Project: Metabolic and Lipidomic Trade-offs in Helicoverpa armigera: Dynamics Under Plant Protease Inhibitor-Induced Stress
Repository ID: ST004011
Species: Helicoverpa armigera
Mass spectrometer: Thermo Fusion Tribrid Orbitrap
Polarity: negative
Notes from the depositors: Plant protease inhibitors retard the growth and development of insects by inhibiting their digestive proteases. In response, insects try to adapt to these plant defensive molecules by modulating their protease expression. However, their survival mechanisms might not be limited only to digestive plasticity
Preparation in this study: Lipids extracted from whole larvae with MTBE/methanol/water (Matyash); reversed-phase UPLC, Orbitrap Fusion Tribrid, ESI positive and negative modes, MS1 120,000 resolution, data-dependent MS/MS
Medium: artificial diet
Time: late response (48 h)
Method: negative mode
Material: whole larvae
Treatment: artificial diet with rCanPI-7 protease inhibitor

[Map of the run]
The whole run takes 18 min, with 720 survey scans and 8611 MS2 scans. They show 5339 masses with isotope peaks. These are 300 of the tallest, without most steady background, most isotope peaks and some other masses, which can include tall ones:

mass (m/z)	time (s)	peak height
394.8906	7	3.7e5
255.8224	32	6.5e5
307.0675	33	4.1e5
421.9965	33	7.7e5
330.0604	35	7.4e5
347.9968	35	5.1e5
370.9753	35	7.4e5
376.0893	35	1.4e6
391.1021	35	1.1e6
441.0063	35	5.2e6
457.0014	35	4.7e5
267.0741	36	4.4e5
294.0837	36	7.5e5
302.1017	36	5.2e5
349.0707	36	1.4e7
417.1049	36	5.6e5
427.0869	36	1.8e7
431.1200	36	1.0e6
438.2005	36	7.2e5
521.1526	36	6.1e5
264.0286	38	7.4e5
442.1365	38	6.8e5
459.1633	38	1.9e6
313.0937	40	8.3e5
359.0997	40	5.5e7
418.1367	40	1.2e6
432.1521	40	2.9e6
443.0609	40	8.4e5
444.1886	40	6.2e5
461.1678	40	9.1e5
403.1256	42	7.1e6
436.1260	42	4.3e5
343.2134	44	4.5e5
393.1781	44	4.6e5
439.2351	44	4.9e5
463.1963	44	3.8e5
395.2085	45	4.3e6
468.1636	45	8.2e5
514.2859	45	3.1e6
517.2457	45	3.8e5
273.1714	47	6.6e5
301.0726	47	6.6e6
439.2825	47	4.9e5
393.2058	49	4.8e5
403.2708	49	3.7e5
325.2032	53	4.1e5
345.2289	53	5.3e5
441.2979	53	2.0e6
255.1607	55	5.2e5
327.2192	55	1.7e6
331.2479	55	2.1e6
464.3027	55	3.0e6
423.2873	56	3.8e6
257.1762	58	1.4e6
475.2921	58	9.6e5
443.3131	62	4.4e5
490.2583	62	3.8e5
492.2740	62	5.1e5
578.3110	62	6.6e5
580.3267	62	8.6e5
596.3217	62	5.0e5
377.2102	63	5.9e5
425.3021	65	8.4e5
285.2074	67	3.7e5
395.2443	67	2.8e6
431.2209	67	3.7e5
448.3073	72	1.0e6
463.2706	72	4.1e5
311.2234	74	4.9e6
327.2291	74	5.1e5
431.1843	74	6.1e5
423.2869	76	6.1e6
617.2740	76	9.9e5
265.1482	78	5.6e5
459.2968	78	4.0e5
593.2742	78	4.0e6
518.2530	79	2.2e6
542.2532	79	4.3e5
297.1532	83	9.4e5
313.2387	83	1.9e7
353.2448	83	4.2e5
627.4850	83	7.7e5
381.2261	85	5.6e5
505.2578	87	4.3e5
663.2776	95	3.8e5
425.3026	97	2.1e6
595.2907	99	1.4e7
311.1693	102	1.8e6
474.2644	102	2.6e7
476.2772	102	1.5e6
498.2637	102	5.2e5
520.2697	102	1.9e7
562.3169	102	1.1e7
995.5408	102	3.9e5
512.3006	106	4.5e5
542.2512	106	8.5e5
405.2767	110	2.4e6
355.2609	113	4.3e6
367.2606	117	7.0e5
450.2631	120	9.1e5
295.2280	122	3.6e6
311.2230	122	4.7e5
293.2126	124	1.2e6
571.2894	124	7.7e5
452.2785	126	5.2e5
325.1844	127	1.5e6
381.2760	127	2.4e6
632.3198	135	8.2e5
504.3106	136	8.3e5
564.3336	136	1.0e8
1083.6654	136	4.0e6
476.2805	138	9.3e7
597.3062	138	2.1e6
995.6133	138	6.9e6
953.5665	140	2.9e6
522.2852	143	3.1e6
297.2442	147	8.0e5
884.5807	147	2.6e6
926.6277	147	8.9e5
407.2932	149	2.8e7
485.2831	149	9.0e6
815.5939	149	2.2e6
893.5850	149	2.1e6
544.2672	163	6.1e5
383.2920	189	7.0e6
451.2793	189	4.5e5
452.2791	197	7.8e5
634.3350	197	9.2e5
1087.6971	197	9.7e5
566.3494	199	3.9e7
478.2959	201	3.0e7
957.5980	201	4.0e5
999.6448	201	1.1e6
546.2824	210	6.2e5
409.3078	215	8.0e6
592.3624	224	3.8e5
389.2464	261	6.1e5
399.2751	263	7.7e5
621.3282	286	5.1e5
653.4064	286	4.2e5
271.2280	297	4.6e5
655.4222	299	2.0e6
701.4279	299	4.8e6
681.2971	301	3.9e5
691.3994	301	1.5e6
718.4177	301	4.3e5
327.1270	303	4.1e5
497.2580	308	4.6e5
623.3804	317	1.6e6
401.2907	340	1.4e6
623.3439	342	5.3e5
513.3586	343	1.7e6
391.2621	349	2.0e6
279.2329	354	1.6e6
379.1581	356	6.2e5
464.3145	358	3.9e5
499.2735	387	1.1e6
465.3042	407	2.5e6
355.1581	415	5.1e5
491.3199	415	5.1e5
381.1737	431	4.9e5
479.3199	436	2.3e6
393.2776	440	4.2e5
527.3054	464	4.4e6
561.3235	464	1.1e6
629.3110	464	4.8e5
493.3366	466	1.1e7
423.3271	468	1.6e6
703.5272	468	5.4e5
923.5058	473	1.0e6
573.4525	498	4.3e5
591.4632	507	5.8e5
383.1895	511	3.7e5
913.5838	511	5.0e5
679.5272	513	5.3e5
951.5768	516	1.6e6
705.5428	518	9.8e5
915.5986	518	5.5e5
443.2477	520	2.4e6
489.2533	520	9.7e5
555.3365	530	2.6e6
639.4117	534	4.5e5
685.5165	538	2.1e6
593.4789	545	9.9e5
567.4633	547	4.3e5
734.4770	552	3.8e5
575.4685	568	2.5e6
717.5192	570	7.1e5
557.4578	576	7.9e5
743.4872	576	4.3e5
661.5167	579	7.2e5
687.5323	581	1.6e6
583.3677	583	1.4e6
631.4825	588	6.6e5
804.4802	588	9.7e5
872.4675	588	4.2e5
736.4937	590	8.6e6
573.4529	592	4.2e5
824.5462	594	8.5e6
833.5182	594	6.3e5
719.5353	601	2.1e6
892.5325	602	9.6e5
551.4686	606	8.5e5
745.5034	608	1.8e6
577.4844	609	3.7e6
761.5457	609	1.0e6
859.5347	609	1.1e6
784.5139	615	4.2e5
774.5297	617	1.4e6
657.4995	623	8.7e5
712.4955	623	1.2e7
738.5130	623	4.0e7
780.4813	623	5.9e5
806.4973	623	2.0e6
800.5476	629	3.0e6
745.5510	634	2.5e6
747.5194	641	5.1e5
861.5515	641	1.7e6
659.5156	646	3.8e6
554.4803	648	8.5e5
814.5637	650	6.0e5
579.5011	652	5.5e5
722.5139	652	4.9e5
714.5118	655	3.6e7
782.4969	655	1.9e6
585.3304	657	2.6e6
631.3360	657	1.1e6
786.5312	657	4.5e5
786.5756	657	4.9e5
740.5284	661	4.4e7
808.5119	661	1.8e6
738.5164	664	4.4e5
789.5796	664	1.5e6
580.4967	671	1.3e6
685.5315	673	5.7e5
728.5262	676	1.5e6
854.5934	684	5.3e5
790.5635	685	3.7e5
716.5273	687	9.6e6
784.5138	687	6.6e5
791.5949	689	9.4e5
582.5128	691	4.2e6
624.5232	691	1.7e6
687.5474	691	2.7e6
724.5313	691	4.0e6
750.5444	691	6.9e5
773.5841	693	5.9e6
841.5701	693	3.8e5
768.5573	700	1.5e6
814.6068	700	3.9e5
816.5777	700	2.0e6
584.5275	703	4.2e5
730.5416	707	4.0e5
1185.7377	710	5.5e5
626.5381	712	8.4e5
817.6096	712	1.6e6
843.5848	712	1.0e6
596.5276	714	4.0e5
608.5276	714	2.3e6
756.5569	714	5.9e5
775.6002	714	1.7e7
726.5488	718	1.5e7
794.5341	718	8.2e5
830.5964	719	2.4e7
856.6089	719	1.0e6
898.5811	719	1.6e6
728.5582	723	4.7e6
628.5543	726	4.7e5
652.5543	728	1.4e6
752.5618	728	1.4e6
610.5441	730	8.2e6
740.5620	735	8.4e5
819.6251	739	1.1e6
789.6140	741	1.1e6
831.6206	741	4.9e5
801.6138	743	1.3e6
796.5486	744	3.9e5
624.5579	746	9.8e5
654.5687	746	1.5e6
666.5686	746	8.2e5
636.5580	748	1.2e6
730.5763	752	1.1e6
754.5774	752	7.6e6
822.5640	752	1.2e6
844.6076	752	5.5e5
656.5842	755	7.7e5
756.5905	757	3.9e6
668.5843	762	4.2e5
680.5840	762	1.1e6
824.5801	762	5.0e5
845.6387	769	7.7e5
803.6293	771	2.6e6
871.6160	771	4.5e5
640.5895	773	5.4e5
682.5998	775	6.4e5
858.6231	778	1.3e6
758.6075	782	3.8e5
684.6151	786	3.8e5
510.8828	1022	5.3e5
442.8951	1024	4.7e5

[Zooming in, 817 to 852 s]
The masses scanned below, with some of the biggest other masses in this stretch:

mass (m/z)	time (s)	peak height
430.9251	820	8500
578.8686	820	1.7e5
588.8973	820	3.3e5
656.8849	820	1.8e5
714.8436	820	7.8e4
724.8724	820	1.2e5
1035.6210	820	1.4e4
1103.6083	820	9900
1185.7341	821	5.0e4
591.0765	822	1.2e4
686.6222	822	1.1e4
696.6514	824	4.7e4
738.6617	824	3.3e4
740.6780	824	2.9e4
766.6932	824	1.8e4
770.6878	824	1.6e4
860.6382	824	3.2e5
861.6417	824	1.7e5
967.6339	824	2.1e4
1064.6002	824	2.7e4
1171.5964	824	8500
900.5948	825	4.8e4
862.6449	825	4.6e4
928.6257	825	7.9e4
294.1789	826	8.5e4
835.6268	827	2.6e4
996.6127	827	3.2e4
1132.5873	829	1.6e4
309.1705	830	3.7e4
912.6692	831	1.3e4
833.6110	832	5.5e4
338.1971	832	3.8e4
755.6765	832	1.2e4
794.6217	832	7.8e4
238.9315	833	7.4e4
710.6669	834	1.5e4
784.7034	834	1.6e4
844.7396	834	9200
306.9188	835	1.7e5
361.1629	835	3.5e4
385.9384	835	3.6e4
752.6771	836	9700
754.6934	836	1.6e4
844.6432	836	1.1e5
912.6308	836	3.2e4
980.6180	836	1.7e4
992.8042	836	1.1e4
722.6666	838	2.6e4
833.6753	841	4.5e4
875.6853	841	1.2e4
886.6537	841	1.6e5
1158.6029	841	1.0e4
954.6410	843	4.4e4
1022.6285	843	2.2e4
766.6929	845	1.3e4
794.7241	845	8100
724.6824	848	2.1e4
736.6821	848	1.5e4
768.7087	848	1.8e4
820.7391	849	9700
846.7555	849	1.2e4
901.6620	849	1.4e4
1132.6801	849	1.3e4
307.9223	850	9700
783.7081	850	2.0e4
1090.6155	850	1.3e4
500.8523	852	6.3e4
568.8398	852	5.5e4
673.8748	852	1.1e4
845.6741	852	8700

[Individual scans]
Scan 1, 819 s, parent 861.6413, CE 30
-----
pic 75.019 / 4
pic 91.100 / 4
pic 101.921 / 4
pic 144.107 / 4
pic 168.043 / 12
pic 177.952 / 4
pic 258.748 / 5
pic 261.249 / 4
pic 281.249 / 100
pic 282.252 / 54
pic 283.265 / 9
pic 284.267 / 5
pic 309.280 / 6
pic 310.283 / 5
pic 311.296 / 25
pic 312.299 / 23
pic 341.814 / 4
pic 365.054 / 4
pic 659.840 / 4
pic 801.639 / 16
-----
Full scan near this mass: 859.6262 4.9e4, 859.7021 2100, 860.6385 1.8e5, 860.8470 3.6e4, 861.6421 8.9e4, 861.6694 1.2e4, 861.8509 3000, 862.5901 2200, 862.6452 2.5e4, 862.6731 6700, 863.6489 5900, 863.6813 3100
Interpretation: Probably PC 38:1, C46H90NO8P, as [M+HCOO]-. What was isolated is the M+1 isotope of that ion.

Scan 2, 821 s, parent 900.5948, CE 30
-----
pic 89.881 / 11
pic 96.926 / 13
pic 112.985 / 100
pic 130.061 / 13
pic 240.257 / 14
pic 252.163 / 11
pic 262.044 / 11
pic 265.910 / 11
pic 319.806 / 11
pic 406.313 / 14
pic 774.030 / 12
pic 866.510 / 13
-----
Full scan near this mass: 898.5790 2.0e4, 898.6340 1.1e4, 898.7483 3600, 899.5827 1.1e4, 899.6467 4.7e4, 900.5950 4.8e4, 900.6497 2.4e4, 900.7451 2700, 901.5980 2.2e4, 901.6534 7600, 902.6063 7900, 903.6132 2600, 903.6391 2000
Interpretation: Best ion formula, uncertain: C46H88NNaO12P-. Another ion of the same compound would help confirm this.
Peak formulas, by exact mass:
406.313 C28H40NO-
112.985 C2H2NaO4-

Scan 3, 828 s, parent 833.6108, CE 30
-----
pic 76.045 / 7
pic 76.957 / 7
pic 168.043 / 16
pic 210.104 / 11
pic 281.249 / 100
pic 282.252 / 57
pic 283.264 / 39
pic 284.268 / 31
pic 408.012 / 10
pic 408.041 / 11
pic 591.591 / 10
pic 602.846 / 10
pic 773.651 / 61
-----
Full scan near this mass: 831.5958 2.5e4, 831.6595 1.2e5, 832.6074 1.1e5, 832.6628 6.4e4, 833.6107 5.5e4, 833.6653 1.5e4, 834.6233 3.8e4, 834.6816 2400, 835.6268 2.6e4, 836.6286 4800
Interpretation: Probably PC 36:1, C44H86NO8P, as [M+HCOO]-. What was isolated is the M+1 isotope of that ion.

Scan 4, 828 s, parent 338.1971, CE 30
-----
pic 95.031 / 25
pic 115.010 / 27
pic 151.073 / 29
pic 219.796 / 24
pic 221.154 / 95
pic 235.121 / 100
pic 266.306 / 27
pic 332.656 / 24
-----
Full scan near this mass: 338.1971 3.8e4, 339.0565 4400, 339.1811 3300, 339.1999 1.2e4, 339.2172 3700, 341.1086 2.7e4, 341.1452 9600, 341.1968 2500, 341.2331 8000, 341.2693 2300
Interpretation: Best ion formula, uncertain: C18H28NO5-. A better scan would help confirm this.
Peak formulas, by exact mass:
235.121 C13H17NO3-•
221.154 C14H21O2-

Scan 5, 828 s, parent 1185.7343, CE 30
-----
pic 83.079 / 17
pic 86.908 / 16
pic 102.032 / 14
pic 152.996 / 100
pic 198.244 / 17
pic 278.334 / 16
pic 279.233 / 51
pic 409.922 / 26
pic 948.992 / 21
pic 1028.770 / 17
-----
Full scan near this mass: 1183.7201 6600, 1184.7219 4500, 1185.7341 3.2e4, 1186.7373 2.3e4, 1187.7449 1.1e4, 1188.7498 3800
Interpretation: Best ion formula, uncertain: C63H111O16P2-.
Structure candidates for C63H112O16P2 [M-H]-, most likely first:
CCCCCC=CCC=CCCCCCCCC(=O)OCC(O)COP(=O)(O)OCC(O)COP(=O)(O)OCC(COC(=O)CCCCCCCC=CCC=CCCCCC)OC(=O)CCCCCCCC=CCC=CCCCCC, p=0.42
something else, p=0.58
Peak formulas, by exact mass:
279.233 C18H31O2-
152.996 C3H6O5P-

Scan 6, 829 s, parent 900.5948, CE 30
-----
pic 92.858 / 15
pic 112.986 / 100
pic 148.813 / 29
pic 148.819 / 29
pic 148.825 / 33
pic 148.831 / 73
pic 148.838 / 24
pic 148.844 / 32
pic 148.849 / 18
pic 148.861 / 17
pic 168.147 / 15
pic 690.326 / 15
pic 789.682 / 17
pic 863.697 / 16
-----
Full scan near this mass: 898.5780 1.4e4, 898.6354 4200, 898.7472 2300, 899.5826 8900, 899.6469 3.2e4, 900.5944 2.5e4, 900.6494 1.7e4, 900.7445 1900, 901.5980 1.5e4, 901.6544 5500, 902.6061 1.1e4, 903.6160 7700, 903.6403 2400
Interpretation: Best ion formula, uncertain: C46H88NNaO12P-. Another ion of the same compound would help confirm this. Much of the strong signal is not assigned to this ion.

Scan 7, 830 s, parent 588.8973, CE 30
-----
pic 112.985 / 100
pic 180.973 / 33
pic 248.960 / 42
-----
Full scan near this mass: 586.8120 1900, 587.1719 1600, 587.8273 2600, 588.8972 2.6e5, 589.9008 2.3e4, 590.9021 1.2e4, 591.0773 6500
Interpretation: Reads as inorganic or metal-containing ion.

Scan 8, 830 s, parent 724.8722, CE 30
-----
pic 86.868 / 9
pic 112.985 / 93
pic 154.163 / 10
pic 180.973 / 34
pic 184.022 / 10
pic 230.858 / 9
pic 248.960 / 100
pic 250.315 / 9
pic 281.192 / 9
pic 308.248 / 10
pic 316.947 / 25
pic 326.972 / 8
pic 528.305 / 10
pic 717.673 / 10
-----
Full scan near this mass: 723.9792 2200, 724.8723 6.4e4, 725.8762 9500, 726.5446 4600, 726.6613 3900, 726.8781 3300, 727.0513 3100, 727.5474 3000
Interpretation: Reads as salt cluster ion (C11H7O18F6Na8-).

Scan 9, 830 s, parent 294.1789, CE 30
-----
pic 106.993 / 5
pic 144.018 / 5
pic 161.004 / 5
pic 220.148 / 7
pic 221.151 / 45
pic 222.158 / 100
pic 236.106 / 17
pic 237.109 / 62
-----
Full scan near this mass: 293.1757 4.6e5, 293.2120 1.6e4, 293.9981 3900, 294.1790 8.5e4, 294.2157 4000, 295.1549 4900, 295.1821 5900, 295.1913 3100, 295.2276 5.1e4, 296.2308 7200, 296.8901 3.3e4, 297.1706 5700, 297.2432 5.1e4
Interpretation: The ion is C17H25O4-. What was isolated is the M+1 isotope of that ion.

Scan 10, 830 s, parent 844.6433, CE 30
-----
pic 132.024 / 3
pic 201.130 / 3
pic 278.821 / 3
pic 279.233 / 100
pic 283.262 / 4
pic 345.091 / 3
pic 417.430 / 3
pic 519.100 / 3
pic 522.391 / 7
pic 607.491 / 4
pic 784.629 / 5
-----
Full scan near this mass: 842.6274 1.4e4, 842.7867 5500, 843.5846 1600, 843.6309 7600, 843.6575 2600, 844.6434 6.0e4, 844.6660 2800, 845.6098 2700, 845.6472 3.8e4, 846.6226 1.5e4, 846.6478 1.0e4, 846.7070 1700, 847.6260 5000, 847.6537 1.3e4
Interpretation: A weak lead: PC O-38:2, C46H90NO7P, [M+HCOO]-.
Peak formulas, by exact mass:
522.391 C27H57NO6P-
279.233 C18H31O2-

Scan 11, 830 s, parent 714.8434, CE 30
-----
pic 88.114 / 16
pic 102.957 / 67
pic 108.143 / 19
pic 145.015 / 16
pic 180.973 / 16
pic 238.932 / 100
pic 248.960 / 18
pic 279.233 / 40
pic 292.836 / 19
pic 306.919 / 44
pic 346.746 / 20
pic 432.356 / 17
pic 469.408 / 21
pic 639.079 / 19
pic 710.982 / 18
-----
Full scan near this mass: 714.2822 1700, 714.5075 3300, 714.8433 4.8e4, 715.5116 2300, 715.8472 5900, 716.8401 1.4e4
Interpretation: Reads as salt cluster ion (C10H10O20ClNa10-). A better scan would help confirm this.

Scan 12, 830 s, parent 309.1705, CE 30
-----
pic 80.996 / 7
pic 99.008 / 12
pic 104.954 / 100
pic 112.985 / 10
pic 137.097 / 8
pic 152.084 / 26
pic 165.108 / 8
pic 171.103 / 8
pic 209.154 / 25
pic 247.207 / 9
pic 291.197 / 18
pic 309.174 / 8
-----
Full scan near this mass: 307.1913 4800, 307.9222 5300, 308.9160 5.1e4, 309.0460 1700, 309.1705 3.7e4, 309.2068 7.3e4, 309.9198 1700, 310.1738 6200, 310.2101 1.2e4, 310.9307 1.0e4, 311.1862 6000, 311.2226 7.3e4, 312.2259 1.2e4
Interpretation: Best ion formula, uncertain: C17H25O5-. The call may need more than this one scan. Much of the strong signal is not assigned to this ion. The spectrum may be mixed.

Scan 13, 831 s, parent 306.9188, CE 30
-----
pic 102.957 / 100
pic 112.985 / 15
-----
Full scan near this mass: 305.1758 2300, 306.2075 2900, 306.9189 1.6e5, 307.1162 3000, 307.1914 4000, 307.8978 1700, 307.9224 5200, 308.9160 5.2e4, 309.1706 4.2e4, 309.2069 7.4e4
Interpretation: Reads as inorganic or metal-containing ion.

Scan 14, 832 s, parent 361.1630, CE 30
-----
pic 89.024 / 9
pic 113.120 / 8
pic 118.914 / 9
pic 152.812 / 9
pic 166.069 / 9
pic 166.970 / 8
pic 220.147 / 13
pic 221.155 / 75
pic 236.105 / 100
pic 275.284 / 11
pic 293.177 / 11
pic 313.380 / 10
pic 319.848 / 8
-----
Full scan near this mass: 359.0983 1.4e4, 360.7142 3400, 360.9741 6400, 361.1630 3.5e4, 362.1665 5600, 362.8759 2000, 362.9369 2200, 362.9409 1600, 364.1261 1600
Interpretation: Likely formula C17H26O4 ([M-H+HCOONa]-, ion C18H26NaO6-). Another ion of the same compound would help confirm this.
Peak formulas, by exact mass:
293.177 C17H25O4-
236.105 C13H16O4-•
221.155 C14H21O2-
220.147 C14H20O2-•
89.024 C3H5O3-

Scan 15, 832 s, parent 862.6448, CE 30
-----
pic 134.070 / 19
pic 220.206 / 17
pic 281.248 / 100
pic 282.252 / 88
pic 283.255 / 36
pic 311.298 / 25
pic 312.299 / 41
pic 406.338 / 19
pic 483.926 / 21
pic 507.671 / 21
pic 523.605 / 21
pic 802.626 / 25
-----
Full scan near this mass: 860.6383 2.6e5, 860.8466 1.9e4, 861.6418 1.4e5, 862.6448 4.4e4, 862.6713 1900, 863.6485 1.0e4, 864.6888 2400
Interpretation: Best ion formula, uncertain: C47H91NO10P-. What was isolated is the M+2 isotope of that ion.

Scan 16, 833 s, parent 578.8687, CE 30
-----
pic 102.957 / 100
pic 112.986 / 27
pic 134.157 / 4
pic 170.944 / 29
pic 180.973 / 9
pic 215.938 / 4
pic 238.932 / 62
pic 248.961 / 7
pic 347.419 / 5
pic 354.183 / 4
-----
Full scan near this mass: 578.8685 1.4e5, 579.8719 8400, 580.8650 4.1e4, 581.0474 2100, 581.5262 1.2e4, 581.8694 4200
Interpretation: Reads as inorganic or metal-containing ion.

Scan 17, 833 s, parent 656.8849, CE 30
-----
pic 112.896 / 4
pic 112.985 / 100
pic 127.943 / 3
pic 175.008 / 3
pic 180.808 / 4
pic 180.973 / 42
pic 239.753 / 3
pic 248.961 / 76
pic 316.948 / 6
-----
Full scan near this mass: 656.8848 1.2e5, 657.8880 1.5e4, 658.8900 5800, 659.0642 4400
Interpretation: Reads as inorganic or metal-containing ion.

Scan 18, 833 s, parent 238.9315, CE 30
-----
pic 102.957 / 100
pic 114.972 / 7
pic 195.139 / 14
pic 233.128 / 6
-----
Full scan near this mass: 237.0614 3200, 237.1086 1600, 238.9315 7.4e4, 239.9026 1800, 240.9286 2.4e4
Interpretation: Reads as inorganic or metal-containing ion.

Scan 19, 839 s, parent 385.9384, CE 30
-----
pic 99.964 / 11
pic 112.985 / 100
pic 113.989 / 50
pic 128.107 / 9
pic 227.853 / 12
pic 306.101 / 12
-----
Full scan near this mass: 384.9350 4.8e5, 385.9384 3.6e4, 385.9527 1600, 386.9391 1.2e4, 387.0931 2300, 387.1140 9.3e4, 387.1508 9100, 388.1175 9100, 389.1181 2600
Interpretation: Reads as inorganic or metal-containing ion. A better scan would help confirm this.

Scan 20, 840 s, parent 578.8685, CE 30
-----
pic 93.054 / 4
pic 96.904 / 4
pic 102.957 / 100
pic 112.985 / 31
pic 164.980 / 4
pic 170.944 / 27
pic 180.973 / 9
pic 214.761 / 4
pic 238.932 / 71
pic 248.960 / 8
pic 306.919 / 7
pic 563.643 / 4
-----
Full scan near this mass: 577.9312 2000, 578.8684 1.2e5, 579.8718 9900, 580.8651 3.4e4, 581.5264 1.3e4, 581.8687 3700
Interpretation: Reads as inorganic or metal-containing ion.

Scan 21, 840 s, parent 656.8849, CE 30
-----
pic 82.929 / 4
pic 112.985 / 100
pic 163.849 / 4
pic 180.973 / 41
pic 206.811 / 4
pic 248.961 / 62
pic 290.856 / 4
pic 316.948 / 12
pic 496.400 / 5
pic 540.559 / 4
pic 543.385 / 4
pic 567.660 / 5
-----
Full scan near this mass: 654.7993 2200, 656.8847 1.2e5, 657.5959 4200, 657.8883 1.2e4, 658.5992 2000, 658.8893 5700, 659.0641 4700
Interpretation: Reads as inorganic or metal-containing ion.

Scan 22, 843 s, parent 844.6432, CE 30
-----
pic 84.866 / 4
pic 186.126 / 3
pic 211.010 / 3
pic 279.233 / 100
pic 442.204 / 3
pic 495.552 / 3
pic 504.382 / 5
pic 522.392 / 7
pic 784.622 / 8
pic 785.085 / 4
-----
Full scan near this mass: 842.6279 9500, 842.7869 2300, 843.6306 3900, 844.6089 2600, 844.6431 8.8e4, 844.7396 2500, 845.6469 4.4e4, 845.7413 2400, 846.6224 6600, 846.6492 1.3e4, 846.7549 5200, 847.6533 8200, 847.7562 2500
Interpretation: A weak lead: PC O-38:2, C46H90NO7P, [M+HCOO]-.
Peak formulas, by exact mass:
784.622 C45H87NO7P-
522.392 C27H57NO6P-
504.382 C27H55NO5P-
279.233 C18H31O2-

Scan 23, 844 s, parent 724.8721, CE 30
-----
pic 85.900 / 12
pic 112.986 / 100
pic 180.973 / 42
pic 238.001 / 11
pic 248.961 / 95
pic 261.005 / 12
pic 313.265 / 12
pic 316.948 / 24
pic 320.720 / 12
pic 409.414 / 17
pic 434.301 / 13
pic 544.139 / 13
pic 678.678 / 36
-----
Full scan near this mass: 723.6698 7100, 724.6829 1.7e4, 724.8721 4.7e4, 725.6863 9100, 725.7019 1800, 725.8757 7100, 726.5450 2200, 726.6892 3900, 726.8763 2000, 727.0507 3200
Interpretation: Reads as salt cluster ion (C11H7O18F6Na8-).

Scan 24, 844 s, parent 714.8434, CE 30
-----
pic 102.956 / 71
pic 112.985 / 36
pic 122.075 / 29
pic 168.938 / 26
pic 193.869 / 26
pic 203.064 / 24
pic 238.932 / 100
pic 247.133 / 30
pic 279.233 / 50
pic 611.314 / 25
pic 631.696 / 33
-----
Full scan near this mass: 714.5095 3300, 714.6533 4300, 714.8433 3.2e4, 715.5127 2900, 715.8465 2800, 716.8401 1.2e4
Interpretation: Reads as salt cluster ion (C10H10O20ClNa10-). A better scan would help confirm this.

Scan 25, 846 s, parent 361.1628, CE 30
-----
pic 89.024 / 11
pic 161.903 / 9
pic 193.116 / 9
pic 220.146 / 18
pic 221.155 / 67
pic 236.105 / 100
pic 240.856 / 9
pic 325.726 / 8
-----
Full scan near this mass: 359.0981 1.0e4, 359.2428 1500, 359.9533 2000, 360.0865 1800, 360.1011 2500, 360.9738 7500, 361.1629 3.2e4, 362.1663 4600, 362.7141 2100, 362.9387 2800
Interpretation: [M-H+HCOONa]- of C17H26O4; best candidate, uncertain: CC(C)(C)C1=CC(O)(CCC(=O)O)C=C(C(C)(C)C)C1=O. Another ion of the same compound would help confirm this.
Peak formulas, by exact mass:
236.105 C13H16O4-•
221.155 C14H21O2-
220.146 C14H20O2-•
89.024 C3H5O3-

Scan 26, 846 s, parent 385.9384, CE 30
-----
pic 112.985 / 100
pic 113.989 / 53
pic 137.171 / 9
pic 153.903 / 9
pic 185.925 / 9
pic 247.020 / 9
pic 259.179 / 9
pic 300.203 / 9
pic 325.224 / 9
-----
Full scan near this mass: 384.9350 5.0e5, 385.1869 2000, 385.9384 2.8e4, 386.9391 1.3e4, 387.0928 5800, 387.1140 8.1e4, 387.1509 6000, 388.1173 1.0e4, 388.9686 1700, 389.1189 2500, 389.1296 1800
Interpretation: Reads as inorganic or metal-containing ion. A better scan would help confirm this.

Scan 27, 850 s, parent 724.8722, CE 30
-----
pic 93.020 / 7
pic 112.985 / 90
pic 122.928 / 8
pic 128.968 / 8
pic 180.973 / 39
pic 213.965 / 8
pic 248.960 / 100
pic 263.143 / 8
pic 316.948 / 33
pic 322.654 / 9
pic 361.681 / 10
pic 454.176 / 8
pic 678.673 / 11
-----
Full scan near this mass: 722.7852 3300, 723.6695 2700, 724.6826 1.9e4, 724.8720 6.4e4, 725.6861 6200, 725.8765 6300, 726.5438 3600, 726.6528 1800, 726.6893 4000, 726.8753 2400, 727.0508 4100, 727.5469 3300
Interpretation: Reads as salt cluster ion (C11H7O18F6Na8-).

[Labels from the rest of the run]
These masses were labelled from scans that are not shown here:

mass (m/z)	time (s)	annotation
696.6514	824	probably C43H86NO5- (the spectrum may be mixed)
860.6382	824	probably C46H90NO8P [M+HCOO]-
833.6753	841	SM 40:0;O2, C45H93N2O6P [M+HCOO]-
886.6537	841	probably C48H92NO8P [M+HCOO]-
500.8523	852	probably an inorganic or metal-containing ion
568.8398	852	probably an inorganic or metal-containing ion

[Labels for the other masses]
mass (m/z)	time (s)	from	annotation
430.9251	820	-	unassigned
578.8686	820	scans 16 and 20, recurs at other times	probably an inorganic or metal-containing ion (perhaps background, or a peak's tail)
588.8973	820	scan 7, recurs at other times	probably an inorganic or metal-containing ion (perhaps background, or a peak's tail)
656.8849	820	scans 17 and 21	probably an inorganic or metal-containing ion
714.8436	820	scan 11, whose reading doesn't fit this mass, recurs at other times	unassigned (perhaps background, or a peak's tail)
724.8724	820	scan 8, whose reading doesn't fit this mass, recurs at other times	unassigned (perhaps background, or a peak's tail)
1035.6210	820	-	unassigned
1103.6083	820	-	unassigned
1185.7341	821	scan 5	tentatively C63H111O16P2-
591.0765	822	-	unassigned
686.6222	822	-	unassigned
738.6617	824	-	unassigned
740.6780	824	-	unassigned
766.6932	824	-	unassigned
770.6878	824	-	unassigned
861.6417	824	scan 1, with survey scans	probably an isotope peak of 860.6382
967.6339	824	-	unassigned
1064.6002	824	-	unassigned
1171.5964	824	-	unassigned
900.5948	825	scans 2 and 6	tentatively C46H88NNaO12P-
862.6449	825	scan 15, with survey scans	probably an isotope peak of 860.6382
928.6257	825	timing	probably [M+HCOO+HCOONa]- of the molecule that gives 860.6382 (C46H90NO8P)
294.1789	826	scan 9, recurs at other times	perhaps an isotope peak of C17H25O4- (perhaps background, or a peak's tail)
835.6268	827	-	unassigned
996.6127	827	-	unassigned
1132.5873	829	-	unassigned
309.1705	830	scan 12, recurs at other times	tentatively C17H25O5- (the spectrum may be mixed) (perhaps background, or a peak's tail)
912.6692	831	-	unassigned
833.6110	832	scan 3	perhaps an isotope peak of C45H87NO10P-
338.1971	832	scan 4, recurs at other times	tentatively C18H28NO5- (perhaps background, or a peak's tail)
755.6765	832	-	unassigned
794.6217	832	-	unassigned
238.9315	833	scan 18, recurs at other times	probably an inorganic or metal-containing ion (perhaps background, or a peak's tail)
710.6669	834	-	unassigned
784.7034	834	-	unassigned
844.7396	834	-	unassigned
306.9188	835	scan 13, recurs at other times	probably an inorganic or metal-containing ion (perhaps background, or a peak's tail)
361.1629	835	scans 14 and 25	tentatively CC(C)(C)C1=CC(O)(CCC(=O)O)C=C(C(C)(C)C)C1=O, C17H26O4 [M-H+HCOONa]-, usually a lab contaminant
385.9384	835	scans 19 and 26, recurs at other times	probably an inorganic or metal-containing ion (perhaps background, or a peak's tail)
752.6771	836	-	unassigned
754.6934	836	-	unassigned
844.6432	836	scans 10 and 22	tentatively PC O-38:2, C46H90NO7P [M+HCOO]-
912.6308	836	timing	probably [M+HCOO+HCOONa]- of the molecule that gives 844.6432 (tentatively PC O-38:2)
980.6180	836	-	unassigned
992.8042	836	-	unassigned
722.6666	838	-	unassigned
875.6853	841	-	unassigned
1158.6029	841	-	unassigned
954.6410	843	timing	probably [M+HCOO+HCOONa]- of the molecule that gives 886.6537 (C48H92NO8P)
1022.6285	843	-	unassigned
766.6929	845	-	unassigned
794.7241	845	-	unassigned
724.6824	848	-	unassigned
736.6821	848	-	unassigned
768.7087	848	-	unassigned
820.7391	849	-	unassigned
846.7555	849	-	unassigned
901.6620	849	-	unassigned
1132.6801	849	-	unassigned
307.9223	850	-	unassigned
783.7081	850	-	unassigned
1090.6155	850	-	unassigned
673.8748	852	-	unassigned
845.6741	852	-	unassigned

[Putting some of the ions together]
- At 824 s, 2 masses probably come from one molecule, C46H90NO8P: 860.6382 [M+HCOO]- and 928.6257 [M+HCOO+HCOONa]-.
- At 836 s, 2 masses probably come from one molecule, tentatively PC O-38:2 (C46H90NO7P): 844.6432 [M+HCOO]- and 912.6308 [M+HCOO+HCOONa]-.
- At 841 s, 2 masses probably come from one molecule, C48H92NO8P: 886.6537 [M+HCOO]- and 954.6410 [M+HCOO+HCOONa]-.